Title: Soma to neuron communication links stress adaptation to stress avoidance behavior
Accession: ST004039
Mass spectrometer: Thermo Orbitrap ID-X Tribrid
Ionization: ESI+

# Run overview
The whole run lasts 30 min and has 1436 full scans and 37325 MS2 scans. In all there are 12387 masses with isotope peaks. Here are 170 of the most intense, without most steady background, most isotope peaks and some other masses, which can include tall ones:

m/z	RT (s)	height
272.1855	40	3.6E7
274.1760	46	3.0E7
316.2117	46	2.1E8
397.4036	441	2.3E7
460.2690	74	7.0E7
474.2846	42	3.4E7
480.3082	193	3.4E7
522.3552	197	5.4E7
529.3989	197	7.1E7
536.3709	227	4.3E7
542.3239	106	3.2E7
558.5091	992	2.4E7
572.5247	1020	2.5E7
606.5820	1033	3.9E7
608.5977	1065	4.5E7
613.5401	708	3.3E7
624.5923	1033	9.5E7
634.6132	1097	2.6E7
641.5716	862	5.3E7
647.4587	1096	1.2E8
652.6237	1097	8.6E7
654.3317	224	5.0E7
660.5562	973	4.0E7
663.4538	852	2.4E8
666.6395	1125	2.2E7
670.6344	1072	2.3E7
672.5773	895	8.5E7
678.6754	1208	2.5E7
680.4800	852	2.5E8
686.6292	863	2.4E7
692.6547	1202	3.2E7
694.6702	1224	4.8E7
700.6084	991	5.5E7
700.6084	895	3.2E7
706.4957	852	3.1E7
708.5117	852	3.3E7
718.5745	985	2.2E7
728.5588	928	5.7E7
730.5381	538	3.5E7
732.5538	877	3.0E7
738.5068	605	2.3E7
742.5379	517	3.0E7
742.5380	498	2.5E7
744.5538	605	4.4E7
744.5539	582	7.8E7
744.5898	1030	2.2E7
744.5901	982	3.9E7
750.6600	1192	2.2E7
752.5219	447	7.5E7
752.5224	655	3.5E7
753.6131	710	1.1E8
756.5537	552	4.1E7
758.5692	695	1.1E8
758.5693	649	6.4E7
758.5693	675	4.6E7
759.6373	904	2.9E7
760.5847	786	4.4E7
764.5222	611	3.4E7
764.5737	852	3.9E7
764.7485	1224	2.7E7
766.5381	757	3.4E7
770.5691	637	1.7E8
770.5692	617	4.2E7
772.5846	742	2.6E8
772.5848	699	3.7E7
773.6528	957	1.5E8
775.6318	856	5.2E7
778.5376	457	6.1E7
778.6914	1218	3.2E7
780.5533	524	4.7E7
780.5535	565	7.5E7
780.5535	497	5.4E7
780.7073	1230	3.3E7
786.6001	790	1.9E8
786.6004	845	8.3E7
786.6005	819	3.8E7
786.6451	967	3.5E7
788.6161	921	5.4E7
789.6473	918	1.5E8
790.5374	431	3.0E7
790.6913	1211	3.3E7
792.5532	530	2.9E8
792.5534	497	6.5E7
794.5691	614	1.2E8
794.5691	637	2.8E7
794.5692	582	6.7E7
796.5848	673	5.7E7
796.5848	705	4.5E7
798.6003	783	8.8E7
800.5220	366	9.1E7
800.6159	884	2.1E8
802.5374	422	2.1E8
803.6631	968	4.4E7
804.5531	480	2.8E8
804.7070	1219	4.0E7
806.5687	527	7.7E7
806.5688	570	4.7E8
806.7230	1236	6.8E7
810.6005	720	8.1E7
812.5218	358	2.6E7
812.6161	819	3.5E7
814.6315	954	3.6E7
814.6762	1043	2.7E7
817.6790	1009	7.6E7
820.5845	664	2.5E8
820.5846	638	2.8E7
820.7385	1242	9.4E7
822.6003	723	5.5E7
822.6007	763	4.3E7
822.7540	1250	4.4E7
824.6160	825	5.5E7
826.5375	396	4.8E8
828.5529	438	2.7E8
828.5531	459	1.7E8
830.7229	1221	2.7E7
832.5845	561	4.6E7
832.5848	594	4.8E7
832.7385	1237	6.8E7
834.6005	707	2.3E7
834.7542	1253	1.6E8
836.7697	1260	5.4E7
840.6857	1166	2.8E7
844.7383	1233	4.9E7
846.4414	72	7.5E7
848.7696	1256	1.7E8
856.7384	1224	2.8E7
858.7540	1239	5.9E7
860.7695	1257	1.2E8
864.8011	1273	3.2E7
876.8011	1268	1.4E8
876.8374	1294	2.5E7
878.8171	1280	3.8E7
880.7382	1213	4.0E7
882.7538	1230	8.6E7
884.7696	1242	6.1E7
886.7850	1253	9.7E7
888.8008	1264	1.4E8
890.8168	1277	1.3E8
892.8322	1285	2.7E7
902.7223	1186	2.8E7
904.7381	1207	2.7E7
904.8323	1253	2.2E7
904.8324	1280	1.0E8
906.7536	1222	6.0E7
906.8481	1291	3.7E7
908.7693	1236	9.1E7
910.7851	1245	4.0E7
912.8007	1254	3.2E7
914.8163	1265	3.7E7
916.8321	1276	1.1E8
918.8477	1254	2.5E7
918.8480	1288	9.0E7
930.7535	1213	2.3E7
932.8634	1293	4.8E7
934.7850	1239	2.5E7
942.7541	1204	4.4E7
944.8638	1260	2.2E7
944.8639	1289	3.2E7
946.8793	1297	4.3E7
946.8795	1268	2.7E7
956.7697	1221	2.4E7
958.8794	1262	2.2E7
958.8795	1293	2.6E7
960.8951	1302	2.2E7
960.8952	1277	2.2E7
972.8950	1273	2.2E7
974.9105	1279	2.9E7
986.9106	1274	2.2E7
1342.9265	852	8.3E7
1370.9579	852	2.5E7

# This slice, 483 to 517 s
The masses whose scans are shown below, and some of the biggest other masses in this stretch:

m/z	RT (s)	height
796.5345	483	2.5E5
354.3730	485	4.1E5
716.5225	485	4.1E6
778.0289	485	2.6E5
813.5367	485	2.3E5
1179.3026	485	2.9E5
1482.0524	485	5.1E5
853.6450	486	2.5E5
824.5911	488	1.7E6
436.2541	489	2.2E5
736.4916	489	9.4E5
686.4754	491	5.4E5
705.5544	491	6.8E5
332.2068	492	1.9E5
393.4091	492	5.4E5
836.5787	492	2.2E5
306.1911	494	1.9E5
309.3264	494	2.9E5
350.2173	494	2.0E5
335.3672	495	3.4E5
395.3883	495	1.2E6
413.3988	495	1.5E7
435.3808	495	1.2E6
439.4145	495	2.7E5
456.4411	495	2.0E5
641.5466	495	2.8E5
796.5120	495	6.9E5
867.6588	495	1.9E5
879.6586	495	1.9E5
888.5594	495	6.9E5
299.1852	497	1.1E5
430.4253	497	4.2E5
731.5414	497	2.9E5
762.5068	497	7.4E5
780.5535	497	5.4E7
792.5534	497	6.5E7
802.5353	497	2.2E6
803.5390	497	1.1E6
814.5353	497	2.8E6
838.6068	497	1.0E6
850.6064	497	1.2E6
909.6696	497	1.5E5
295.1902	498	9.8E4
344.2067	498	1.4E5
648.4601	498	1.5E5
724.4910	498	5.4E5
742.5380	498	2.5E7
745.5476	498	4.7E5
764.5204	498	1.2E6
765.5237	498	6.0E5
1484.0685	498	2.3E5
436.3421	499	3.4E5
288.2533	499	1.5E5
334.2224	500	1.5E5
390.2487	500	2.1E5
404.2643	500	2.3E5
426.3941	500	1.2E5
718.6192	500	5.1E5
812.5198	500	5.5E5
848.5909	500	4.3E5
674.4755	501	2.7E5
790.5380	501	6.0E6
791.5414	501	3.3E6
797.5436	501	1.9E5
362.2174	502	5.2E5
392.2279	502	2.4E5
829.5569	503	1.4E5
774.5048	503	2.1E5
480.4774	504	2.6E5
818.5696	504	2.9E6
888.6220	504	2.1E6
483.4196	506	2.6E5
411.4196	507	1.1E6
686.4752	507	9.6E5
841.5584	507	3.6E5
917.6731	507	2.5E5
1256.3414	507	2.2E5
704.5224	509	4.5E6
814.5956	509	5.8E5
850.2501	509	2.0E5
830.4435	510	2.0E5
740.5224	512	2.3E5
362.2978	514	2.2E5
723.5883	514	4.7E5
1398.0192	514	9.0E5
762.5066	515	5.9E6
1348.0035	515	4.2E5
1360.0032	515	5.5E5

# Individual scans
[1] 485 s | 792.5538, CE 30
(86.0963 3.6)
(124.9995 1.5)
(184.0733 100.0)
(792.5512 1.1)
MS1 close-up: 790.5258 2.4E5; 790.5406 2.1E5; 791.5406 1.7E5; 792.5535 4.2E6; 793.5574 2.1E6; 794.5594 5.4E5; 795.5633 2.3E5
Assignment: Tentative composition C45H79NO8P+.

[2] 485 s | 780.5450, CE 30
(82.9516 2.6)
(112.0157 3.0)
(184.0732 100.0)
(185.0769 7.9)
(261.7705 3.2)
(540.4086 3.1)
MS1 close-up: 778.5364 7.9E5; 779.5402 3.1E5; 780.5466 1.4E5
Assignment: A weak lead: PC 36:6, C44H76NO8P, [M+H]+. What was isolated is the M+2 isotope of that ion.

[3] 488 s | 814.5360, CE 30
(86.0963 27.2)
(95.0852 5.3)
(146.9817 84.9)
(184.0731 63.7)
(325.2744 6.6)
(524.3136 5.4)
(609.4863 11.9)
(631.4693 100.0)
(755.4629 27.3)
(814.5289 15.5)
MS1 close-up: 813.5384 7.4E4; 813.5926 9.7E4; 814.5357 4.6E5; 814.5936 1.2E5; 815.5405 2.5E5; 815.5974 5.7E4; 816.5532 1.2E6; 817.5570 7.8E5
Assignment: Fragments: 755.4629 C42H69NaO8P+, 146.9817 C2H5NaO4P+. Ion C45H78NNaO8P+, likely [M+Na]+ of C45H78NO8P; structure open.

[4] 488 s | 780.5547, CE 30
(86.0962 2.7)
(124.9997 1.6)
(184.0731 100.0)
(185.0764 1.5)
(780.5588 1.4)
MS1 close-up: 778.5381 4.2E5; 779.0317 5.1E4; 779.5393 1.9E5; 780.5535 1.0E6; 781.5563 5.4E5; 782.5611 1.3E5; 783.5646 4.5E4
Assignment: Ion C44H79NO8P+, likely [M+H]+ of C44H78NO8P; structure open.

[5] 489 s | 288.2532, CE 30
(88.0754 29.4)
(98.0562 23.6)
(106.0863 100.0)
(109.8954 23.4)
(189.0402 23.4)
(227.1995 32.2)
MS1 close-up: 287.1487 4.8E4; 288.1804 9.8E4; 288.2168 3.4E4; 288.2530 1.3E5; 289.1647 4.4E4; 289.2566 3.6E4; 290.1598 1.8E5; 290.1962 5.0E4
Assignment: Assigned product ions: 227.1995 C14H27O2+, 106.0863 C4H12NO2+, 88.0754 C4H10NO+. Lauryl diethanolamide, CCCCCCCCCCCC(=O)N(CCO)CCO or a close isomer (C16H33NO3, [M+H]+).
Possible structures for C16H33NO3 [M+H]+ (probability):
  Lauryl diethanolamide, CCCCCCCCCCCC(=O)N(CCO)CCO, p=0.15
  other, p=0.85

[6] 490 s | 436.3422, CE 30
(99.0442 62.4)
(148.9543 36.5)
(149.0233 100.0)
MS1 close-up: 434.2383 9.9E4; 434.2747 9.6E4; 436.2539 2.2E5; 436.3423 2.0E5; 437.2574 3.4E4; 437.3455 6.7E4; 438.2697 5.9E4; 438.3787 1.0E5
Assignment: Tentative composition C26H46NO4+. The spectrum may be mixed.

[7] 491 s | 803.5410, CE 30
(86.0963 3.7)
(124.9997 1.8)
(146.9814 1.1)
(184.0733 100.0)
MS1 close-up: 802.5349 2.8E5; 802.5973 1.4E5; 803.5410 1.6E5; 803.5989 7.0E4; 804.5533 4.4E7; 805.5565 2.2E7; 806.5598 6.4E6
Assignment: Composition C44H78NNaO8P+; not identified further. What was isolated is the M+1 isotope of that ion.

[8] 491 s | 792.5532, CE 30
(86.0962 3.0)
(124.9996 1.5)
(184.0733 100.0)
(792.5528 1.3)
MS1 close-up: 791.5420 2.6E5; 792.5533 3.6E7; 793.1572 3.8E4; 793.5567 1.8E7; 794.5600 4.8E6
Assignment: Tentative composition C45H79NO8P+.

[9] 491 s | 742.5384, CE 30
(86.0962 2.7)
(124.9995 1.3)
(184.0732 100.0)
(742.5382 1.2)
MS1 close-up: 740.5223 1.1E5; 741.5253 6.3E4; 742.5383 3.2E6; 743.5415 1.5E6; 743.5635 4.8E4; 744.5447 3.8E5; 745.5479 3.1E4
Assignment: Ion C41H77NO8P+, likely [M+H]+ of C41H76NO8P; structure open. Likely class: Glycerophospholipids.

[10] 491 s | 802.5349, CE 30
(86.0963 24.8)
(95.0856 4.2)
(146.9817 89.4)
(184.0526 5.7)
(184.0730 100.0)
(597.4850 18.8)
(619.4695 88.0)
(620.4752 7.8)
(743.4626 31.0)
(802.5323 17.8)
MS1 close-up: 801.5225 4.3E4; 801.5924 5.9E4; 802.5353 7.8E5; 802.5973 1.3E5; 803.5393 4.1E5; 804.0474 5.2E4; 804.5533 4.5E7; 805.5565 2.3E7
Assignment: Appears at about the same time as scan 4, and together they fit one molecule, C44H78NO8P, as [M+H]+ there and [M+Na]+ here. That would make the ion C44H78NNaO8P+.

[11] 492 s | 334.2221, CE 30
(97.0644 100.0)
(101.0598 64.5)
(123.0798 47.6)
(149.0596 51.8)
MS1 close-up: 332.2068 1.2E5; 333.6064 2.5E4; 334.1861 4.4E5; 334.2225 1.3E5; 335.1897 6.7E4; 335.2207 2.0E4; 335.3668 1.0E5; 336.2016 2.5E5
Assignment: Composition C16H32NO6+; not identified further. A better scan would help confirm this. The spectrum may be mixed.

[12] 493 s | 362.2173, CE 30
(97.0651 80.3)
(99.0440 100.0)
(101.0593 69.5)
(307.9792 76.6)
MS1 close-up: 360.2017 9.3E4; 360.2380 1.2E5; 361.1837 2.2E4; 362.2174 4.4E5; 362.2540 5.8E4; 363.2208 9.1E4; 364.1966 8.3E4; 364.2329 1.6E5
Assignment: Composition C17H32NO7+; not identified further. A better scan would help confirm this.
Possible structures for C17H28O7 [M+NH4]+ (probability):
  [6-oxo-6-(2-prop-2-enoyloxyethoxy)hexyl] 6-hydroxyhexanoate, C=CC(=O)OCCOC(=O)CCCCCOC(=O)CCCCCO, p=0.10
  C=CC(=O)OCCCOC(C1COC(C)(C)O1)C1COC(C)(C)O1, p=0.04
  other, p=0.86

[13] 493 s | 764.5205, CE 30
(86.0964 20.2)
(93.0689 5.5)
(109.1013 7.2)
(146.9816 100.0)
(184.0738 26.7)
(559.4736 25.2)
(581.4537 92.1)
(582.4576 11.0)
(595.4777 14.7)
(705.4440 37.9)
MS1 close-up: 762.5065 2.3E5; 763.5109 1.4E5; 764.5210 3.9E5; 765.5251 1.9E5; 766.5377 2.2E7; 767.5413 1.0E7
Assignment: Ion C41H76NNaO8P+, likely [M+Na]+ of C41H76NO8P; structure open.

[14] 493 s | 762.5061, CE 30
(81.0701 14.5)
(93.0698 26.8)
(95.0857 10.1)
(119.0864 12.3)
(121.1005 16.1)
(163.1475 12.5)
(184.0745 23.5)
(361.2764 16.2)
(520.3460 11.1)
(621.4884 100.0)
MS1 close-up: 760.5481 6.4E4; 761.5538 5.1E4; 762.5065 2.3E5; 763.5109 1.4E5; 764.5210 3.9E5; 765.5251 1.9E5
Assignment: Composition C43H73NO8P+; not identified further.

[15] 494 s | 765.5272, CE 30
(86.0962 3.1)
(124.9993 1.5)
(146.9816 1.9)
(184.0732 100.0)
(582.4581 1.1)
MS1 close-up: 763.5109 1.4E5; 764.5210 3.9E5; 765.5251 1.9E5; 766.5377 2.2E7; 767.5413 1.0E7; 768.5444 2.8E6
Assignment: Tentative composition C43H75NO8P+.

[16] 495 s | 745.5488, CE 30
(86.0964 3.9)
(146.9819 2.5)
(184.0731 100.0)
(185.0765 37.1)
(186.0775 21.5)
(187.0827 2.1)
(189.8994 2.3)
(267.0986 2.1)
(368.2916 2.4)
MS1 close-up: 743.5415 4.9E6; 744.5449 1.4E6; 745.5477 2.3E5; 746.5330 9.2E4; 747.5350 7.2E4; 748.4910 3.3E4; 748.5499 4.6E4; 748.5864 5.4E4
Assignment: A weak lead: PC 30:1, C38H74NO8P, [M+CH3CN+H]+. This ion alone may not settle the call.

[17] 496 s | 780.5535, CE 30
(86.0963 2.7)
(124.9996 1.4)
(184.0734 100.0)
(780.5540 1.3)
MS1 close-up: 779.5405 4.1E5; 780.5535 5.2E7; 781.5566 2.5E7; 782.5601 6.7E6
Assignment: Ion C44H79NO8P+, likely [M+H]+ of C44H78NO8P; structure open. Likely class: Glycerophospholipids.

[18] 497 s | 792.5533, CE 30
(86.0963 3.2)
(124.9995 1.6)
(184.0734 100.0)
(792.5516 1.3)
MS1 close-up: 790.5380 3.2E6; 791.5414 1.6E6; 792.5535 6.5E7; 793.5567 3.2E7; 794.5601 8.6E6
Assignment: Tentative composition C45H79NO8P+.

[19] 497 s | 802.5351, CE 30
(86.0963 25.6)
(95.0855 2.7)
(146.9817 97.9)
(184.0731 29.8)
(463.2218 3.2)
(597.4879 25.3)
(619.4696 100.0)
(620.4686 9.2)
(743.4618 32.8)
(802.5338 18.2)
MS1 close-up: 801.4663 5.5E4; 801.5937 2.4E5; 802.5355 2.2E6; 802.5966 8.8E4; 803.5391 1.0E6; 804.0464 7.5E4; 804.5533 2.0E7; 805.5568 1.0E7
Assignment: Appears at about the same time as scan 4, and the two masses fit one molecule, C44H78NO8P, as [M+H]+ there and [M+Na]+ here. The ion is then C44H78NNaO8P+.

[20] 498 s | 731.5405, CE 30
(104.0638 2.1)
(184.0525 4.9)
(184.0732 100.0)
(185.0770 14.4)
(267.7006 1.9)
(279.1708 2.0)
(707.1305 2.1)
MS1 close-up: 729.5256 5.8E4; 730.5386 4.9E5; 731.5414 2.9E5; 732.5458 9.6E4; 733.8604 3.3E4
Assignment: Composition C40H77NO8P+; not identified further. What was isolated is the M+1 isotope of that ion.

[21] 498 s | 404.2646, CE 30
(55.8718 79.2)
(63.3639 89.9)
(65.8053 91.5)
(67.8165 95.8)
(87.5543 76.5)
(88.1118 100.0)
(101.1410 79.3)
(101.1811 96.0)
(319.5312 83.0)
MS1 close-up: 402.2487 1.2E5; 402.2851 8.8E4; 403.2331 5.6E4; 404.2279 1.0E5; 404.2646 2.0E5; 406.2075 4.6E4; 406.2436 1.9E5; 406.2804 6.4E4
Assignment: Tentative composition C20H38NO7+. This ion alone may not settle the call. Some main peaks are unassigned, so the spectrum may be mixed.

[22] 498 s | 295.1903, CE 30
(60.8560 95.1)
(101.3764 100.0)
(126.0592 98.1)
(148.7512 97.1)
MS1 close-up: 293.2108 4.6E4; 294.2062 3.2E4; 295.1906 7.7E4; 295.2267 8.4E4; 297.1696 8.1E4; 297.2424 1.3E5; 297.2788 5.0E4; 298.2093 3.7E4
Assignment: Tentative composition C17H27O4+. A better scan would help confirm this. Some main peaks are unassigned, so the spectrum may be mixed. The spectrum may be mixed.

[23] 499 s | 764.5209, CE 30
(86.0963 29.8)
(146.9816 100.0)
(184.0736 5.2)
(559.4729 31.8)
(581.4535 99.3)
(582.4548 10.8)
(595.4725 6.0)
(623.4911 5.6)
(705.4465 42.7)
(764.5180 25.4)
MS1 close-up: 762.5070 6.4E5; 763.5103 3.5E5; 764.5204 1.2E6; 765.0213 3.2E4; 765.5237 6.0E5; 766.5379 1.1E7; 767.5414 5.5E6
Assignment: Ion C41H76NNaO8P+, likely [M+Na]+ of C41H76NO8P; structure open.

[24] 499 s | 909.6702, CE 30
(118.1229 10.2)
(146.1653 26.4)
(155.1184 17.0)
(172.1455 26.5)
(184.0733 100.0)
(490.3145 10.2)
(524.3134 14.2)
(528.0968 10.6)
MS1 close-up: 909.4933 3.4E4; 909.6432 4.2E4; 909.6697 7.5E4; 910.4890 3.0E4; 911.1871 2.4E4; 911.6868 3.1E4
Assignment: Low-mass fragments fit 146.1653 C7H20N3+, 118.1229 C6H16NO+. The spectrum may be mixed.

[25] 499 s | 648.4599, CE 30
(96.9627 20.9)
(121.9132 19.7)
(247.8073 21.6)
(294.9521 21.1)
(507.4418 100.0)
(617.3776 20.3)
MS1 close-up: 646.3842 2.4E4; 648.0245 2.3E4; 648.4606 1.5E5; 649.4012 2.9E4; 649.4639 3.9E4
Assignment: phosphatidylethanolamine; PE 29:1; C34H66NO8P; [M+H]+.

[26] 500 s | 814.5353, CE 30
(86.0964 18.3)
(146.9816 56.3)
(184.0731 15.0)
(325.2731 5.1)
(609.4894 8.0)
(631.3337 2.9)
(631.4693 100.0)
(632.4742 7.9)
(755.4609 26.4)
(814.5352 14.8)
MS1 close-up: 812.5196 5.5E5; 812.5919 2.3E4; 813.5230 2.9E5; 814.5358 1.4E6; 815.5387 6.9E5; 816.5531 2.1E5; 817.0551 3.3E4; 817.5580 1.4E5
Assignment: Ion C45H78NNaO8P+, likely [M+Na]+ of C45H78NO8P; structure open.

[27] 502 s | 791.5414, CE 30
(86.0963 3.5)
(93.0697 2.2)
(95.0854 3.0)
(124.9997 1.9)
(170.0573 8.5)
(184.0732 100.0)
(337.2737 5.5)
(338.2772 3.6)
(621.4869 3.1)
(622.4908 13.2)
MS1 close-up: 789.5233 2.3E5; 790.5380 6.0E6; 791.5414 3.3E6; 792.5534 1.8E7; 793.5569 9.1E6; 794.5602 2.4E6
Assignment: [M+H]+ of C45H76NO8P; a weak lead is CCC=CCC=CCC=CCCCCCCCC(=O)OCC(COP(=O)(O)OCCN(C)C)OC(=O)CCCC=CCC=CCC=CCC=CCCCCC or something close to it. Likely class: Glycerophospholipids. What was isolated is the M+1 isotope of that ion.

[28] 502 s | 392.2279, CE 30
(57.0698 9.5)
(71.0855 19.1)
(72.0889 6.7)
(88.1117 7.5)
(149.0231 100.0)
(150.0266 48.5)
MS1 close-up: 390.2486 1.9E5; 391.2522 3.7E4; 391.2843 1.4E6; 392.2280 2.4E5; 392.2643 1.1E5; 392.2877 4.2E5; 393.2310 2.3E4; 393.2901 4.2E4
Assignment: Tentative composition C18H34NO8+. This ion alone may not settle the call. The spectrum may be mixed.

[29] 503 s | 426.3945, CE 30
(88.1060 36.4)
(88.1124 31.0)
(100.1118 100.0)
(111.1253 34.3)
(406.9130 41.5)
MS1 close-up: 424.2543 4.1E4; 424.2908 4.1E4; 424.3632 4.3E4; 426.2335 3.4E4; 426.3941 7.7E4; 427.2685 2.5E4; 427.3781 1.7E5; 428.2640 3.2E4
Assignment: Tentative composition C26H52NO3+.

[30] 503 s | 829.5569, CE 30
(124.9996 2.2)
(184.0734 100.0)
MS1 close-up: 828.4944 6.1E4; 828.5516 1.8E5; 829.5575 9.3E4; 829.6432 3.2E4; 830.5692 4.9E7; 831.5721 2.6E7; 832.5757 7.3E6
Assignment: Probably PC 40:9, C48H78NO8P, as [M+H]+. What was isolated is the M+1 isotope of that ion.

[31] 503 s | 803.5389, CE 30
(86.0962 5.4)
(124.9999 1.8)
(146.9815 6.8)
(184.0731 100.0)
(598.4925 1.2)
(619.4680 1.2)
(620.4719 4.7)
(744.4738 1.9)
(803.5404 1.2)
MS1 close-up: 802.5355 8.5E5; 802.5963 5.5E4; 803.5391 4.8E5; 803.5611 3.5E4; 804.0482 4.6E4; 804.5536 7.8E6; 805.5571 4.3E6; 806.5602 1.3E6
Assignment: Composition C44H78NNaO8P+; not identified further. Likely class: Glycerophospholipids. What was isolated is the M+1 isotope of that ion.

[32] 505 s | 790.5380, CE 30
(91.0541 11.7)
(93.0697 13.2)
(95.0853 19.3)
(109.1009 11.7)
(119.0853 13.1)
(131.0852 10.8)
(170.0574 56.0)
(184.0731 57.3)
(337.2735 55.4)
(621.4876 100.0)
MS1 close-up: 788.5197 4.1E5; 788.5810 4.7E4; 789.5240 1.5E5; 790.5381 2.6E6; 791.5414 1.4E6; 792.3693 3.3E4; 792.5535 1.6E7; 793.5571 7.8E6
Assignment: Peaks explained: 621.4876 C41H65O4+, 337.2735 C21H37O3+, 184.0731 C5H15NO4P+, 170.0574 C4H13NO4P+. Ion C45H77NO8P+, likely [M+H]+ of C45H76NO8P; structure open.
Possible structures for C45H76NO8P [M+H]+ (probability):
  CCC=CCC=CCC=CCC=CCC=CCCCC(=O)OC(COC(=O)CCCCCCCC=CCC=CCCCCC)COP(=O)(O)OCCN(C)C, p=0.22
  CCC=CCC=CCC=CCC=CCC=CCCCC(=O)OCC(COP(=O)(O)OCCN(C)C)OC(=O)CCCCCCCC=CCC=CCCCCC, p=0.17
  other, p=0.61

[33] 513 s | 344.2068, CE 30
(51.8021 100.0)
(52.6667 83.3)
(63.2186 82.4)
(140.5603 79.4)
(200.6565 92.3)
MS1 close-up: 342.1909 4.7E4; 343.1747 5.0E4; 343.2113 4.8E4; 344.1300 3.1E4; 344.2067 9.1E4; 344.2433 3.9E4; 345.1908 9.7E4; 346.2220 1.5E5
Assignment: Tentative composition C17H30NO6+. This ion alone may not settle the call. Some main peaks are unassigned, so the spectrum may be mixed.

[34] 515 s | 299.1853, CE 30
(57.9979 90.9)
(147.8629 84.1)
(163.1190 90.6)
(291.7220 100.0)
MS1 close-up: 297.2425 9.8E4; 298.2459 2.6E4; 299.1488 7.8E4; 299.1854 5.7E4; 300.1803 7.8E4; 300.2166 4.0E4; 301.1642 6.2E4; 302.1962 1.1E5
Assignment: Tentative composition C16H27O5+. This ion alone may not settle the call. Some main peaks are unassigned, so the spectrum may be mixed. The spectrum may be mixed.

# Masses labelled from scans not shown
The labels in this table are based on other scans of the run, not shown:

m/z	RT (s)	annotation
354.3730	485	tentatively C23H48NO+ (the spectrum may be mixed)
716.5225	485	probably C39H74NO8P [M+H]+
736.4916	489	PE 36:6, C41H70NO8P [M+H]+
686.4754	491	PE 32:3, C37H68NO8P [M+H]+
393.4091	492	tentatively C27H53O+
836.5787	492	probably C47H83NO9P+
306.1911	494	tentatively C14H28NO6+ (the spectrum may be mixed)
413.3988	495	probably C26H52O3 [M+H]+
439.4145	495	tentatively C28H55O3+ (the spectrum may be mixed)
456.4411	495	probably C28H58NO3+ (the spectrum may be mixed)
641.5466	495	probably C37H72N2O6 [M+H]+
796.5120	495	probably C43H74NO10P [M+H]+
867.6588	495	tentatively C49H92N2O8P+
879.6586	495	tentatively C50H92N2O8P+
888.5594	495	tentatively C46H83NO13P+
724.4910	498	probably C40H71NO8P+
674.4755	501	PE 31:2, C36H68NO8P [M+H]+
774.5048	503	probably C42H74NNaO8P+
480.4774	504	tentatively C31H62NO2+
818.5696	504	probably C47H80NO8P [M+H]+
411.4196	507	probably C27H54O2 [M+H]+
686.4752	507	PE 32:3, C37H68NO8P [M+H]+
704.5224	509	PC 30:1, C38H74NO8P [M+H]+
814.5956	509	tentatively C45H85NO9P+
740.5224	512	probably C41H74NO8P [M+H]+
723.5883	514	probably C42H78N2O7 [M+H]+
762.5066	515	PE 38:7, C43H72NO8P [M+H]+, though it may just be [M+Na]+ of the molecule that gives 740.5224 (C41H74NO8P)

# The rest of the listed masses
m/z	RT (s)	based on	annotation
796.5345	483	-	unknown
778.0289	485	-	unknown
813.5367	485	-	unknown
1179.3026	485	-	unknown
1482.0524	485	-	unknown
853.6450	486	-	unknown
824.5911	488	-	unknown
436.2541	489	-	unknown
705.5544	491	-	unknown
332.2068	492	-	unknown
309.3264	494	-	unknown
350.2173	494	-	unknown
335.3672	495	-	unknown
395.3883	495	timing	probably [M+H-H2O]+ of the molecule that gives 413.3988 (C26H52O3)
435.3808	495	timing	probably [M+Na]+ of the molecule that gives 413.3988 (C26H52O3)
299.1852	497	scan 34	tentatively C16H27O5+ (the spectrum may be mixed)
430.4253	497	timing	probably [M+NH4]+ of the molecule that gives 413.3988 (C26H52O3)
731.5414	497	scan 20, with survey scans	probably an isotope peak of 730.5385
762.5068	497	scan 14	C43H73NO8P+
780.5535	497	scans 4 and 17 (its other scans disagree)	probably C44H78NO8P [M+H]+
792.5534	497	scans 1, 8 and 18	tentatively C45H79NO8P+
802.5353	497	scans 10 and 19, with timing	probably [M+Na]+ of the molecule that gives 780.5535 (C44H78NO8P)
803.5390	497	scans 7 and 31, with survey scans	probably an isotope peak of 802.5353
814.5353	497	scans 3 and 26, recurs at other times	probably C45H78NO8P [M+Na]+ (perhaps background, or a peak's tail)
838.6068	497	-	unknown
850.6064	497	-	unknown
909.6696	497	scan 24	unknown
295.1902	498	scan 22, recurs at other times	tentatively C17H27O4+ (the spectrum may be mixed) (perhaps background, or a peak's tail)
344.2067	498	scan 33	tentatively C17H30NO6+ (the spectrum may be mixed)
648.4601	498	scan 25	PE 29:1, C34H66NO8P [M+H]+
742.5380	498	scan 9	probably C41H76NO8P [M+H]+
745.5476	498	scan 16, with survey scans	probably an isotope peak of 742.5380, and not the ion that its scan alone suggests
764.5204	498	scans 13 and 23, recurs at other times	probably C41H76NO8P [M+Na]+ (perhaps background, or a peak's tail)
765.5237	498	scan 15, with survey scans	probably an isotope peak of 764.5204
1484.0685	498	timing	probably [2M+H]+ of the molecule that gives 742.5380 (C41H76NO8P)
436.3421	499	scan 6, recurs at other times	tentatively C26H46NO4+ (the spectrum may be mixed) (perhaps background, or a peak's tail)
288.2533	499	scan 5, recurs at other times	Lauryl diethanolamide or an isomer, C16H33NO3 [M+H]+, usually a lab contaminant (perhaps background, or a peak's tail)
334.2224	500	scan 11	probably C16H32NO6+ (the spectrum may be mixed)
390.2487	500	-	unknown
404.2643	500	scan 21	tentatively C20H38NO7+ (the spectrum may be mixed)
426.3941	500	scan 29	tentatively C26H52NO3+
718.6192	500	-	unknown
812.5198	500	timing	probably [M+Na]+ of the molecule that gives 790.5380 (C45H76NO8P)
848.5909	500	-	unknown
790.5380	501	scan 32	probably C45H76NO8P [M+H]+
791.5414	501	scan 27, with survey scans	probably an isotope peak of 790.5380
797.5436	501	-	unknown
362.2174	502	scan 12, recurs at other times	probably C17H32NO7+ (perhaps background, or a peak's tail)
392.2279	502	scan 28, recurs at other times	tentatively C18H34NO8+ (the spectrum may be mixed) (perhaps background, or a peak's tail)
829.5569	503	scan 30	perhaps an isotope peak of C48H79NO8P+
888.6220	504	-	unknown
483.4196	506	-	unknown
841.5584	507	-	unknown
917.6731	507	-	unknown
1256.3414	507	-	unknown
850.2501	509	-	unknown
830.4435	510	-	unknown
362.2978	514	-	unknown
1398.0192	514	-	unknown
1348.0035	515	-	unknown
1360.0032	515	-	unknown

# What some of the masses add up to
- At 495 s, 4 masses probably come from one molecule, C26H52O3: 413.3988 [M+H]+, 435.3808 [M+Na]+, 430.4253 [M+NH4]+ and 395.3883 [M+H-H2O]+.
- At 497 s, 2 masses probably come from one molecule, C44H78NO8P: 780.5535 [M+H]+ and 802.5353 [M+Na]+.
- At 498 s, 2 masses probably come from one molecule, C41H76NO8P: 742.5380 [M+H]+ and 1484.0685 [2M+H]+.
- At 501 s, 2 masses probably come from one molecule, C45H76NO8P: 790.5380 [M+H]+ and 812.5198 [M+Na]+.